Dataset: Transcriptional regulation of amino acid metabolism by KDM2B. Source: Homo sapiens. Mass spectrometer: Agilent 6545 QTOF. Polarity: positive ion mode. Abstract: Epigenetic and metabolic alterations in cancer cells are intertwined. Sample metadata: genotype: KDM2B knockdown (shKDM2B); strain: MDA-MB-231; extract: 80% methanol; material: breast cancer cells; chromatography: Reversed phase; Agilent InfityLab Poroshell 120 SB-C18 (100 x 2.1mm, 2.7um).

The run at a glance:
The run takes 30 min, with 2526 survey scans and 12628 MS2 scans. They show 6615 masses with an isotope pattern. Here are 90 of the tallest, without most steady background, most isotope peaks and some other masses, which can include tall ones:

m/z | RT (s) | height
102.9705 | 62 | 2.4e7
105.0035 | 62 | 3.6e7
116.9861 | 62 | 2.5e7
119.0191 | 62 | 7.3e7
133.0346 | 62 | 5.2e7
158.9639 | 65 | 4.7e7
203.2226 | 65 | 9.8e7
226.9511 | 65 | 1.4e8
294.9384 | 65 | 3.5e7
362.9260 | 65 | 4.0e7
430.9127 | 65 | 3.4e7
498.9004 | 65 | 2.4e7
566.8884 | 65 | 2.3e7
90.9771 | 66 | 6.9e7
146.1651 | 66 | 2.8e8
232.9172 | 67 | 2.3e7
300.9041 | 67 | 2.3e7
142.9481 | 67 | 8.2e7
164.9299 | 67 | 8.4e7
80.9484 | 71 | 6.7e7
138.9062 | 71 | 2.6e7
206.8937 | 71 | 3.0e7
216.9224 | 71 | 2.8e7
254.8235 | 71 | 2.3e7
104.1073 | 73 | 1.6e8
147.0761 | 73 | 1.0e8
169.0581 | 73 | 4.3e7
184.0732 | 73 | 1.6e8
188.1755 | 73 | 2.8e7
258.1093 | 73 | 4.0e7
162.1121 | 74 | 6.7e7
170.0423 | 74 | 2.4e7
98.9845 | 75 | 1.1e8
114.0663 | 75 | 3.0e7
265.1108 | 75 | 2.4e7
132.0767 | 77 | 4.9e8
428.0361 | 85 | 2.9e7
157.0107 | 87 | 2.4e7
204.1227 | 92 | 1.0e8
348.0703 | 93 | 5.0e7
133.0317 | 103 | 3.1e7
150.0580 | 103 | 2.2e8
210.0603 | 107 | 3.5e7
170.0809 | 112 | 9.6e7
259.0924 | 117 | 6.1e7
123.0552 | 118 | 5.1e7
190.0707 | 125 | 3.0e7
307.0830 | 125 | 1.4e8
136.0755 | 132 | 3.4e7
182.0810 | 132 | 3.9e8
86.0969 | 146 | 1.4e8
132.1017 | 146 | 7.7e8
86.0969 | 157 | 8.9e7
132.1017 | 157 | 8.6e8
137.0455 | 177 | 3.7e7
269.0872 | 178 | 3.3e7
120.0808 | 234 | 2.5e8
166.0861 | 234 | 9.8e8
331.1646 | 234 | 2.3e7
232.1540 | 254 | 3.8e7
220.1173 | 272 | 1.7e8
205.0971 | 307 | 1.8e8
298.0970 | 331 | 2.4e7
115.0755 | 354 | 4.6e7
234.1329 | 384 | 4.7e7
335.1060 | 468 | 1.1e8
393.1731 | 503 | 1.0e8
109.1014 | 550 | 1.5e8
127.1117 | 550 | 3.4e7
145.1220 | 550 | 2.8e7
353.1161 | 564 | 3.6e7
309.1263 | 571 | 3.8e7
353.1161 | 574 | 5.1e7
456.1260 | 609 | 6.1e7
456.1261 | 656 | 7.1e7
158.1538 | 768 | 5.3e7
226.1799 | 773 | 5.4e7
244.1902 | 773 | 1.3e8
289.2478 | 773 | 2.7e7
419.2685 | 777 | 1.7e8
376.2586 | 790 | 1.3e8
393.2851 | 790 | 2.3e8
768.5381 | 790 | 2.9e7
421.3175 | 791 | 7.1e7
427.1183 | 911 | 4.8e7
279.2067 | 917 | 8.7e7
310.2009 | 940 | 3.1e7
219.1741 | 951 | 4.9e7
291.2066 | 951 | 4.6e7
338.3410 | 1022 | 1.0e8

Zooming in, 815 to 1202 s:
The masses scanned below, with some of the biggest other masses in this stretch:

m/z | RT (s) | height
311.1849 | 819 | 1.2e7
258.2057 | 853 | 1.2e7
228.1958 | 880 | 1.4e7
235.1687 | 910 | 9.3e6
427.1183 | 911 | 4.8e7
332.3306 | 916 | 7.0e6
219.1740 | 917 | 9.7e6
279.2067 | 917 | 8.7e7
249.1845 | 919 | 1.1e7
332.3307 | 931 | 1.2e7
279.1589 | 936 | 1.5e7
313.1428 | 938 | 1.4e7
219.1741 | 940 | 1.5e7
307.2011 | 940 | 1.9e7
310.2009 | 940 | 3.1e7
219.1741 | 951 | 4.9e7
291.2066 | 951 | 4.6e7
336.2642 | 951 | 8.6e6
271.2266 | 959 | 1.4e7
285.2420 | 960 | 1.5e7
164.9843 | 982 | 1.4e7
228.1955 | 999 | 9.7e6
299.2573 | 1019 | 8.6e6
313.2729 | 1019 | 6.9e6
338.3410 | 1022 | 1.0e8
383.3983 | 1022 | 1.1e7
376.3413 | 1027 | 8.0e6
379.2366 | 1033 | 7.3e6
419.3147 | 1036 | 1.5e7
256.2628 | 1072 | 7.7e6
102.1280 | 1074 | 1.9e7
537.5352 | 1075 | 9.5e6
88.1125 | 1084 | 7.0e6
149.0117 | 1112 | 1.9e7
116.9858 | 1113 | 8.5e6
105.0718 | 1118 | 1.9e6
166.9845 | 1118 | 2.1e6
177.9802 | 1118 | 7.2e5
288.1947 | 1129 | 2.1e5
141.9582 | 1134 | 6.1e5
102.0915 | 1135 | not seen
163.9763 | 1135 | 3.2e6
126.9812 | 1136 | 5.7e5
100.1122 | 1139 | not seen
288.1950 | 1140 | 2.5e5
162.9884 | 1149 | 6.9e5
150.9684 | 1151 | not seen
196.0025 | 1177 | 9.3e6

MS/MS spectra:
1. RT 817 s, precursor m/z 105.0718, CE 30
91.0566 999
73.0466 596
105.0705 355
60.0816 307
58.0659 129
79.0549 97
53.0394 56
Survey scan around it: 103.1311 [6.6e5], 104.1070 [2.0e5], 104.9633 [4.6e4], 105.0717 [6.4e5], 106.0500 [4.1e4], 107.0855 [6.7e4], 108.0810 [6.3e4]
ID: Neutral losses: CH4O to 73.0466. Low-mass fragments fit 79.0549 C6H7+.

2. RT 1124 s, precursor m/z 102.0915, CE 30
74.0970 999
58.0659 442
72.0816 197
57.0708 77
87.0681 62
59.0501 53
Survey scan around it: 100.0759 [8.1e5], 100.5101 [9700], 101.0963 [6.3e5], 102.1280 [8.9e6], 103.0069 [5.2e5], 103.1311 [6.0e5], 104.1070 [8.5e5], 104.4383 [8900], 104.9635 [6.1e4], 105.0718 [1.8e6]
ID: Ion formula C5H12NO+; adduct and structure open.
Assigned peaks:
  74.0970 = C4H12N+ (CO lost)
  72.0816 = C4H10N+ (CH2O lost)
  59.0501 = C3H7O+ (C2H5N lost)
  58.0659 = C3H8N+ (C2H4O lost)
  57.0708 = C4H9+ (CH3NO lost)

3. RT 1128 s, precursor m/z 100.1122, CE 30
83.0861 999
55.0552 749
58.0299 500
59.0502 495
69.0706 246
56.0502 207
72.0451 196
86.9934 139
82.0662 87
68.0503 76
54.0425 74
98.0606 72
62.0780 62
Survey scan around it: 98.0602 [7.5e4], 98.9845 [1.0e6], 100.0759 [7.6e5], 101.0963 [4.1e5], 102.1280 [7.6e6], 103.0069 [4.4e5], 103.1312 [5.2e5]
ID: Ion C6H14N+, likely [M+H]+ of C6H13N; structure open.
Assigned peaks:
  83.0861 = C6H11+ (NH3 lost)
  69.0706 = C5H9+ (CH5N lost)
  56.0502 = C3H6N+ (C3H8 lost)
  55.0552 = C4H7+ (C2H7N lost)
Possible structures for C6H13N [M+H]+ (probability):
  Cyclohexylamine, NC1CCCCC1 (21%)
  none of these (79%)

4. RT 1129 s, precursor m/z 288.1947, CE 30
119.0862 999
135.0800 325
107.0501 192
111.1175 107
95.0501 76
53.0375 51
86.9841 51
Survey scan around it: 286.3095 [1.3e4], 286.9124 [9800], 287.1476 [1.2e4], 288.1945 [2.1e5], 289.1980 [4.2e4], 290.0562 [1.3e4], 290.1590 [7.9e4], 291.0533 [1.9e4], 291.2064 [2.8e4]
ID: Ion C18H26NO2+, likely [M+NH4]+ of C18H22O2; structure open. Class: Benzene and substituted derivatives.
Assigned peaks:
  135.0800 = C9H11O+ (C9H15NO lost)
  119.0862 = C9H11+ (C9H15NO2 lost)
  111.1175 = C8H15+ (C10H11NO2 lost)
  107.0501 = C7H7O+ (C11H19NO lost)
  95.0501 = C6H7O+ (C12H19NO lost)
Possible structures for C18H22O2 [M+NH4]+ (probability):
  Dicumyl peroxide, CC(C)(OOC(C)(C)c1ccccc1)c1ccccc1 (10%)
  none of these (90%)

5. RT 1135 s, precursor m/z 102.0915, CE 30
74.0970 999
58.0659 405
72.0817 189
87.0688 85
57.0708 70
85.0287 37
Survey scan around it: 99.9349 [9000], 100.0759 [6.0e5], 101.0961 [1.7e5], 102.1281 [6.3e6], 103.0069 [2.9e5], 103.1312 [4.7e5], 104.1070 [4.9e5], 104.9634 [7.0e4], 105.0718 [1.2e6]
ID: Ion formula C5H12NO+; adduct and structure open.
Assigned peaks:
  74.0970 = C4H12N+ (CO lost)
  72.0817 = C4H10N+ (CH2O lost)
  58.0659 = C3H8N+ (C2H4O lost)
  57.0708 = C4H9+ (CH3NO lost)

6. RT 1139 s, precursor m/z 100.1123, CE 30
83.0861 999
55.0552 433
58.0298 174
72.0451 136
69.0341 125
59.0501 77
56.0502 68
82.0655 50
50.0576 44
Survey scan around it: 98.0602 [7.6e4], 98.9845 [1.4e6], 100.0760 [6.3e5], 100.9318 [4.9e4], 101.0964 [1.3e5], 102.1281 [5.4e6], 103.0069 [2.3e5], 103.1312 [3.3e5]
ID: Ion formula C6H14N+; adduct and structure open.
Assigned peaks:
  83.0861 = C6H11+ (NH3 lost)
  56.0502 = C3H6N+ (C3H8 lost)
  55.0552 = C4H7+ (C2H7N lost)

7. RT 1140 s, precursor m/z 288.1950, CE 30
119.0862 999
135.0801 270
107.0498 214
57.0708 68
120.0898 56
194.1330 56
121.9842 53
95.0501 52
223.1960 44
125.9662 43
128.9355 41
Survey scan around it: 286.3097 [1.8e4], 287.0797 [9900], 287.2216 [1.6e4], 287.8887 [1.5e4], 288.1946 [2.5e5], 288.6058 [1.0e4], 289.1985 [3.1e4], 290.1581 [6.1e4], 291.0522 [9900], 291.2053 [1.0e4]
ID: Ion C18H26NO2+, likely [M+NH4]+ of C18H22O2; structure open. Class: Benzene and substituted derivatives.
Assigned peaks:
  135.0801 = C9H11O+ (C9H15NO lost)
  119.0862 = C9H11+ (C9H15NO2 lost)
  107.0498 = C7H7O+ (C11H19NO lost)
  95.0501 = C6H7O+ (C12H19NO lost)
  57.0708 = C4H9+
Possible structures for C18H22O2 [M+NH4]+ (probability):
  Dicumyl peroxide, CC(C)(OOC(C)(C)c1ccccc1)c1ccccc1 (10%)
  none of these (90%)

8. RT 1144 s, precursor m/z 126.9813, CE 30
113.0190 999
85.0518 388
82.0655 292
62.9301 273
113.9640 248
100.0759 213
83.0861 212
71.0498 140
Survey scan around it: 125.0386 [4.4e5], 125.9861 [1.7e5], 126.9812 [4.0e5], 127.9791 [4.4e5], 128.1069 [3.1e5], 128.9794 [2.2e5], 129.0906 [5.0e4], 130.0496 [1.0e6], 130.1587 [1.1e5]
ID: Unassigned.

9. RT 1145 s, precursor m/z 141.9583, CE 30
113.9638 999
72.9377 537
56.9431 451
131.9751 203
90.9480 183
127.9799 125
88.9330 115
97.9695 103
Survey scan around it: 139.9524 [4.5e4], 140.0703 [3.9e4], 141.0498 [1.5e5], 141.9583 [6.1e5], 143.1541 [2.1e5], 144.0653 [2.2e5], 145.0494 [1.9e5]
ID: Reads as inorganic or metal-containing ion.

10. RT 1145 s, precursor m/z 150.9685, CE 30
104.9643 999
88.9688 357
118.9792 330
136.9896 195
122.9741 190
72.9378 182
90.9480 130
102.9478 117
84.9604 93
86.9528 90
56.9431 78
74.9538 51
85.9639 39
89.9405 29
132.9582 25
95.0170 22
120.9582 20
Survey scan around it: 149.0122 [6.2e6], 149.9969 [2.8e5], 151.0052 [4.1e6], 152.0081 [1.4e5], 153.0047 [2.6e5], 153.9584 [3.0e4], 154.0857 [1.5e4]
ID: Reads as inorganic or metal-containing ion.

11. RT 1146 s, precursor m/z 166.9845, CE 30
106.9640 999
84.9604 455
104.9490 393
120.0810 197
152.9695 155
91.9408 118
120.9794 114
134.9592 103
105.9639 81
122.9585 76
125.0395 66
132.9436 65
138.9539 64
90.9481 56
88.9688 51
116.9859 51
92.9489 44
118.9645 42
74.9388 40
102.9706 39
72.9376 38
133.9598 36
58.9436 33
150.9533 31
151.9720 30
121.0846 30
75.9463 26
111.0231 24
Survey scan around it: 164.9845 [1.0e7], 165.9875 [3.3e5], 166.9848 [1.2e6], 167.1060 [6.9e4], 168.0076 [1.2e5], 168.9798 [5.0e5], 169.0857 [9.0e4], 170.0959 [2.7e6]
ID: Reads as inorganic or metal-containing ion.

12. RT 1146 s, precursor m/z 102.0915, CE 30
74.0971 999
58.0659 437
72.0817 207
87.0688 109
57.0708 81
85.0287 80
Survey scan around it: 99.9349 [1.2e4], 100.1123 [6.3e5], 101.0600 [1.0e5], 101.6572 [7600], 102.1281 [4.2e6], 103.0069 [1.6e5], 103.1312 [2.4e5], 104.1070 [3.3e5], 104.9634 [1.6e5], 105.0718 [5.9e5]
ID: Ion formula C5H12NO+; adduct and structure open.
Assigned peaks:
  74.0971 = C4H12N+ (CO lost)
  72.0817 = C4H10N+ (CH2O lost)
  58.0659 = C3H8N+ (C2H4O lost)
  57.0708 = C4H9+ (CH3NO lost)

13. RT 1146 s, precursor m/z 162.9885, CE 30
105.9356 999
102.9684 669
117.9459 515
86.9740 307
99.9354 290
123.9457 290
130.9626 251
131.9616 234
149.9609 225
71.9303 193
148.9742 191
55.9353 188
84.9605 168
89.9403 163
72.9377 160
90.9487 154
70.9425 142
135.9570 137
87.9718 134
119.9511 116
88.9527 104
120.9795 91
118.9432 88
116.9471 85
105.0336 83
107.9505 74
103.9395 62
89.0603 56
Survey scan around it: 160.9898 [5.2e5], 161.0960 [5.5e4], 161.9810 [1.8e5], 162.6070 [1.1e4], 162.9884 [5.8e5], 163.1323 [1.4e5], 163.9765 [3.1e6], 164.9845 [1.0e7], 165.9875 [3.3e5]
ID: Reads as inorganic or metal-containing ion.

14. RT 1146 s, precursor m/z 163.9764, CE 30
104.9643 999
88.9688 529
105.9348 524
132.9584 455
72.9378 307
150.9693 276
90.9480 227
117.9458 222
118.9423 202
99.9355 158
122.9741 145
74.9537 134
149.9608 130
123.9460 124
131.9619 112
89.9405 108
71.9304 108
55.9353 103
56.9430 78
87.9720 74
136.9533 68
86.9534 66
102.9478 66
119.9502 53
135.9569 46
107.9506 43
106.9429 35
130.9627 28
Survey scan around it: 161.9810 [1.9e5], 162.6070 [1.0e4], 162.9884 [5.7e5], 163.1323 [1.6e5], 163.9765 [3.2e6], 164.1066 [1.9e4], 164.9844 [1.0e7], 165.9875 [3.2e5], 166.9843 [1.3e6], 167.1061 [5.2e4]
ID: Reads as inorganic or metal-containing ion.

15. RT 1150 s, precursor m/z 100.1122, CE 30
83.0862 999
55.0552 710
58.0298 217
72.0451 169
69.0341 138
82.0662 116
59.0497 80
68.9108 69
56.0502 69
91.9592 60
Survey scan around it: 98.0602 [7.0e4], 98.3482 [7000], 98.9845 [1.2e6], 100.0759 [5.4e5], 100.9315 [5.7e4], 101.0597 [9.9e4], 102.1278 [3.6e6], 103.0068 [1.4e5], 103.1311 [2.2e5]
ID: Ion formula C6H14N+; adduct and structure open.
Assigned peaks:
  83.0862 = C6H11+ (NH3 lost)
  56.0502 = C3H6N+ (C3H8 lost)
  55.0552 = C4H7+ (C2H7N lost)

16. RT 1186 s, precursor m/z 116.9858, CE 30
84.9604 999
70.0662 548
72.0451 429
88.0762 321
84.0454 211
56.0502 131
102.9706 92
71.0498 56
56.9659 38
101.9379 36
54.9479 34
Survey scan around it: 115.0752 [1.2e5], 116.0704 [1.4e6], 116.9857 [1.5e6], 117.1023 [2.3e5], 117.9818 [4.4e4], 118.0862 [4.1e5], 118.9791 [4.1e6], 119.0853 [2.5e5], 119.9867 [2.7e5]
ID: Neutral losses: CH4O to 84.9604.

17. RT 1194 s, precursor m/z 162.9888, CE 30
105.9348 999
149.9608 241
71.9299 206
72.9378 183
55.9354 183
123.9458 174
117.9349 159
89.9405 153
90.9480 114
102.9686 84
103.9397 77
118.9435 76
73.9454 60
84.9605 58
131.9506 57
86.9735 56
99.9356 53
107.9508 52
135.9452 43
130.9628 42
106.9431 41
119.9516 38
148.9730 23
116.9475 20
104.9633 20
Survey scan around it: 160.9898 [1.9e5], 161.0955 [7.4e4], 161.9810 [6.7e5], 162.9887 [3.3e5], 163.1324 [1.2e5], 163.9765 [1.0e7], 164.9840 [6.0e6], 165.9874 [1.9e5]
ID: Reads as inorganic or metal-containing ion.

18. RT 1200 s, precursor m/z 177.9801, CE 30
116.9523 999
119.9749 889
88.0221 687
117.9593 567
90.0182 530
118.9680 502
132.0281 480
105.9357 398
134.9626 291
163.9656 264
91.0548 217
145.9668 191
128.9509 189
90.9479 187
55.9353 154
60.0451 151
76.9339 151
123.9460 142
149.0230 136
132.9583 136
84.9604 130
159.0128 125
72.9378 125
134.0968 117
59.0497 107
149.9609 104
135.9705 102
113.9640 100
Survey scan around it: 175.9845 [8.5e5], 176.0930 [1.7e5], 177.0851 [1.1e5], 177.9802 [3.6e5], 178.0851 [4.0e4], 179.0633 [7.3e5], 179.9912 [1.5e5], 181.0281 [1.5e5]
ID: Reads as inorganic or metal-containing ion.

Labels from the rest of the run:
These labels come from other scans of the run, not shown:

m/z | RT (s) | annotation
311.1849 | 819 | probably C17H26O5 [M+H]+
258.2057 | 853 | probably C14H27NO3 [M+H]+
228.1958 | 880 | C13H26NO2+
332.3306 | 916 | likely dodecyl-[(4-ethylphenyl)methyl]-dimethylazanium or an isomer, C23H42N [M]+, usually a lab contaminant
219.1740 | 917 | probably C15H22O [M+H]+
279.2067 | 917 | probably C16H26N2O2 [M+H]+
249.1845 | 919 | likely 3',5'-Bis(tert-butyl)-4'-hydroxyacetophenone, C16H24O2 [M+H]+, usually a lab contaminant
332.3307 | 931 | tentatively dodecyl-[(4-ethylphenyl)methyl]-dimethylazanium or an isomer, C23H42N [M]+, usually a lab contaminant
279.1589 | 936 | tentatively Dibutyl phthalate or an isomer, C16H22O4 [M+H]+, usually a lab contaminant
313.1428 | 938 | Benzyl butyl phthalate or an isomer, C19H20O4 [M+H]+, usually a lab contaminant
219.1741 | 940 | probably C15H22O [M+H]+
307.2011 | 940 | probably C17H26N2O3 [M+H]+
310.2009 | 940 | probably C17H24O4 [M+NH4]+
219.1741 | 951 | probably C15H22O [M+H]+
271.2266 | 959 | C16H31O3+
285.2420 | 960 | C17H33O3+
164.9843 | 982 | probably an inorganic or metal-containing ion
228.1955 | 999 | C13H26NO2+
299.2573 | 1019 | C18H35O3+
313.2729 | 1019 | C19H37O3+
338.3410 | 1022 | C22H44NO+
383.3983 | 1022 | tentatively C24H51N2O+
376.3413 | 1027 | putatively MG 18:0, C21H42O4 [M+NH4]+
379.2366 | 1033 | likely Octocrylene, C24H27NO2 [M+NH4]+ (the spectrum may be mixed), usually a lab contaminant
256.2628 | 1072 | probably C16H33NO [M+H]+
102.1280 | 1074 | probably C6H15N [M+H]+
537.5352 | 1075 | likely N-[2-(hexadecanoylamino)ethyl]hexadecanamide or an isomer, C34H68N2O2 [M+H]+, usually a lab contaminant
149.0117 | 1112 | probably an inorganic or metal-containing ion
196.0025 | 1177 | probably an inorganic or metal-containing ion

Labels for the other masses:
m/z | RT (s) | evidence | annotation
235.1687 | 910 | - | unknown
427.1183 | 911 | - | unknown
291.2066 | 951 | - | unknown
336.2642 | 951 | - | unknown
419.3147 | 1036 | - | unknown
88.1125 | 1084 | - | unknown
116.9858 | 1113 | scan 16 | unknown
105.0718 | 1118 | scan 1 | unknown
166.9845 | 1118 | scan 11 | probably an inorganic or metal-containing ion
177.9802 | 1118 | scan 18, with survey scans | probably an isotope peak of 175.9848
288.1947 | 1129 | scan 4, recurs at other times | probably C18H22O2 [M+NH4]+ (perhaps background, or a peak's tail)
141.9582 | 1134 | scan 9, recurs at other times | probably an inorganic or metal-containing ion (perhaps background, or a peak's tail)
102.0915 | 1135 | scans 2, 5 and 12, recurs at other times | C5H12NO+ (not in the survey scan, so doubtful) (perhaps background, or a peak's tail)
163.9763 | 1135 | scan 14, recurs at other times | probably an inorganic or metal-containing ion (perhaps background, or a peak's tail)
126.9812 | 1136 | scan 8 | unknown
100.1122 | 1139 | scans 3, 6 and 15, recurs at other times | probably C6H13N [M+H]+ (not in the survey scan, so doubtful) (perhaps background, or a peak's tail)
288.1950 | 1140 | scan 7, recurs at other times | probably C18H22O2 [M+NH4]+ (perhaps background, or a peak's tail)
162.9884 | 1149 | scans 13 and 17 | probably an inorganic or metal-containing ion
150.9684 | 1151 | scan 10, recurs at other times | probably an inorganic or metal-containing ion (not in the survey scan, so doubtful) (perhaps background, or a peak's tail)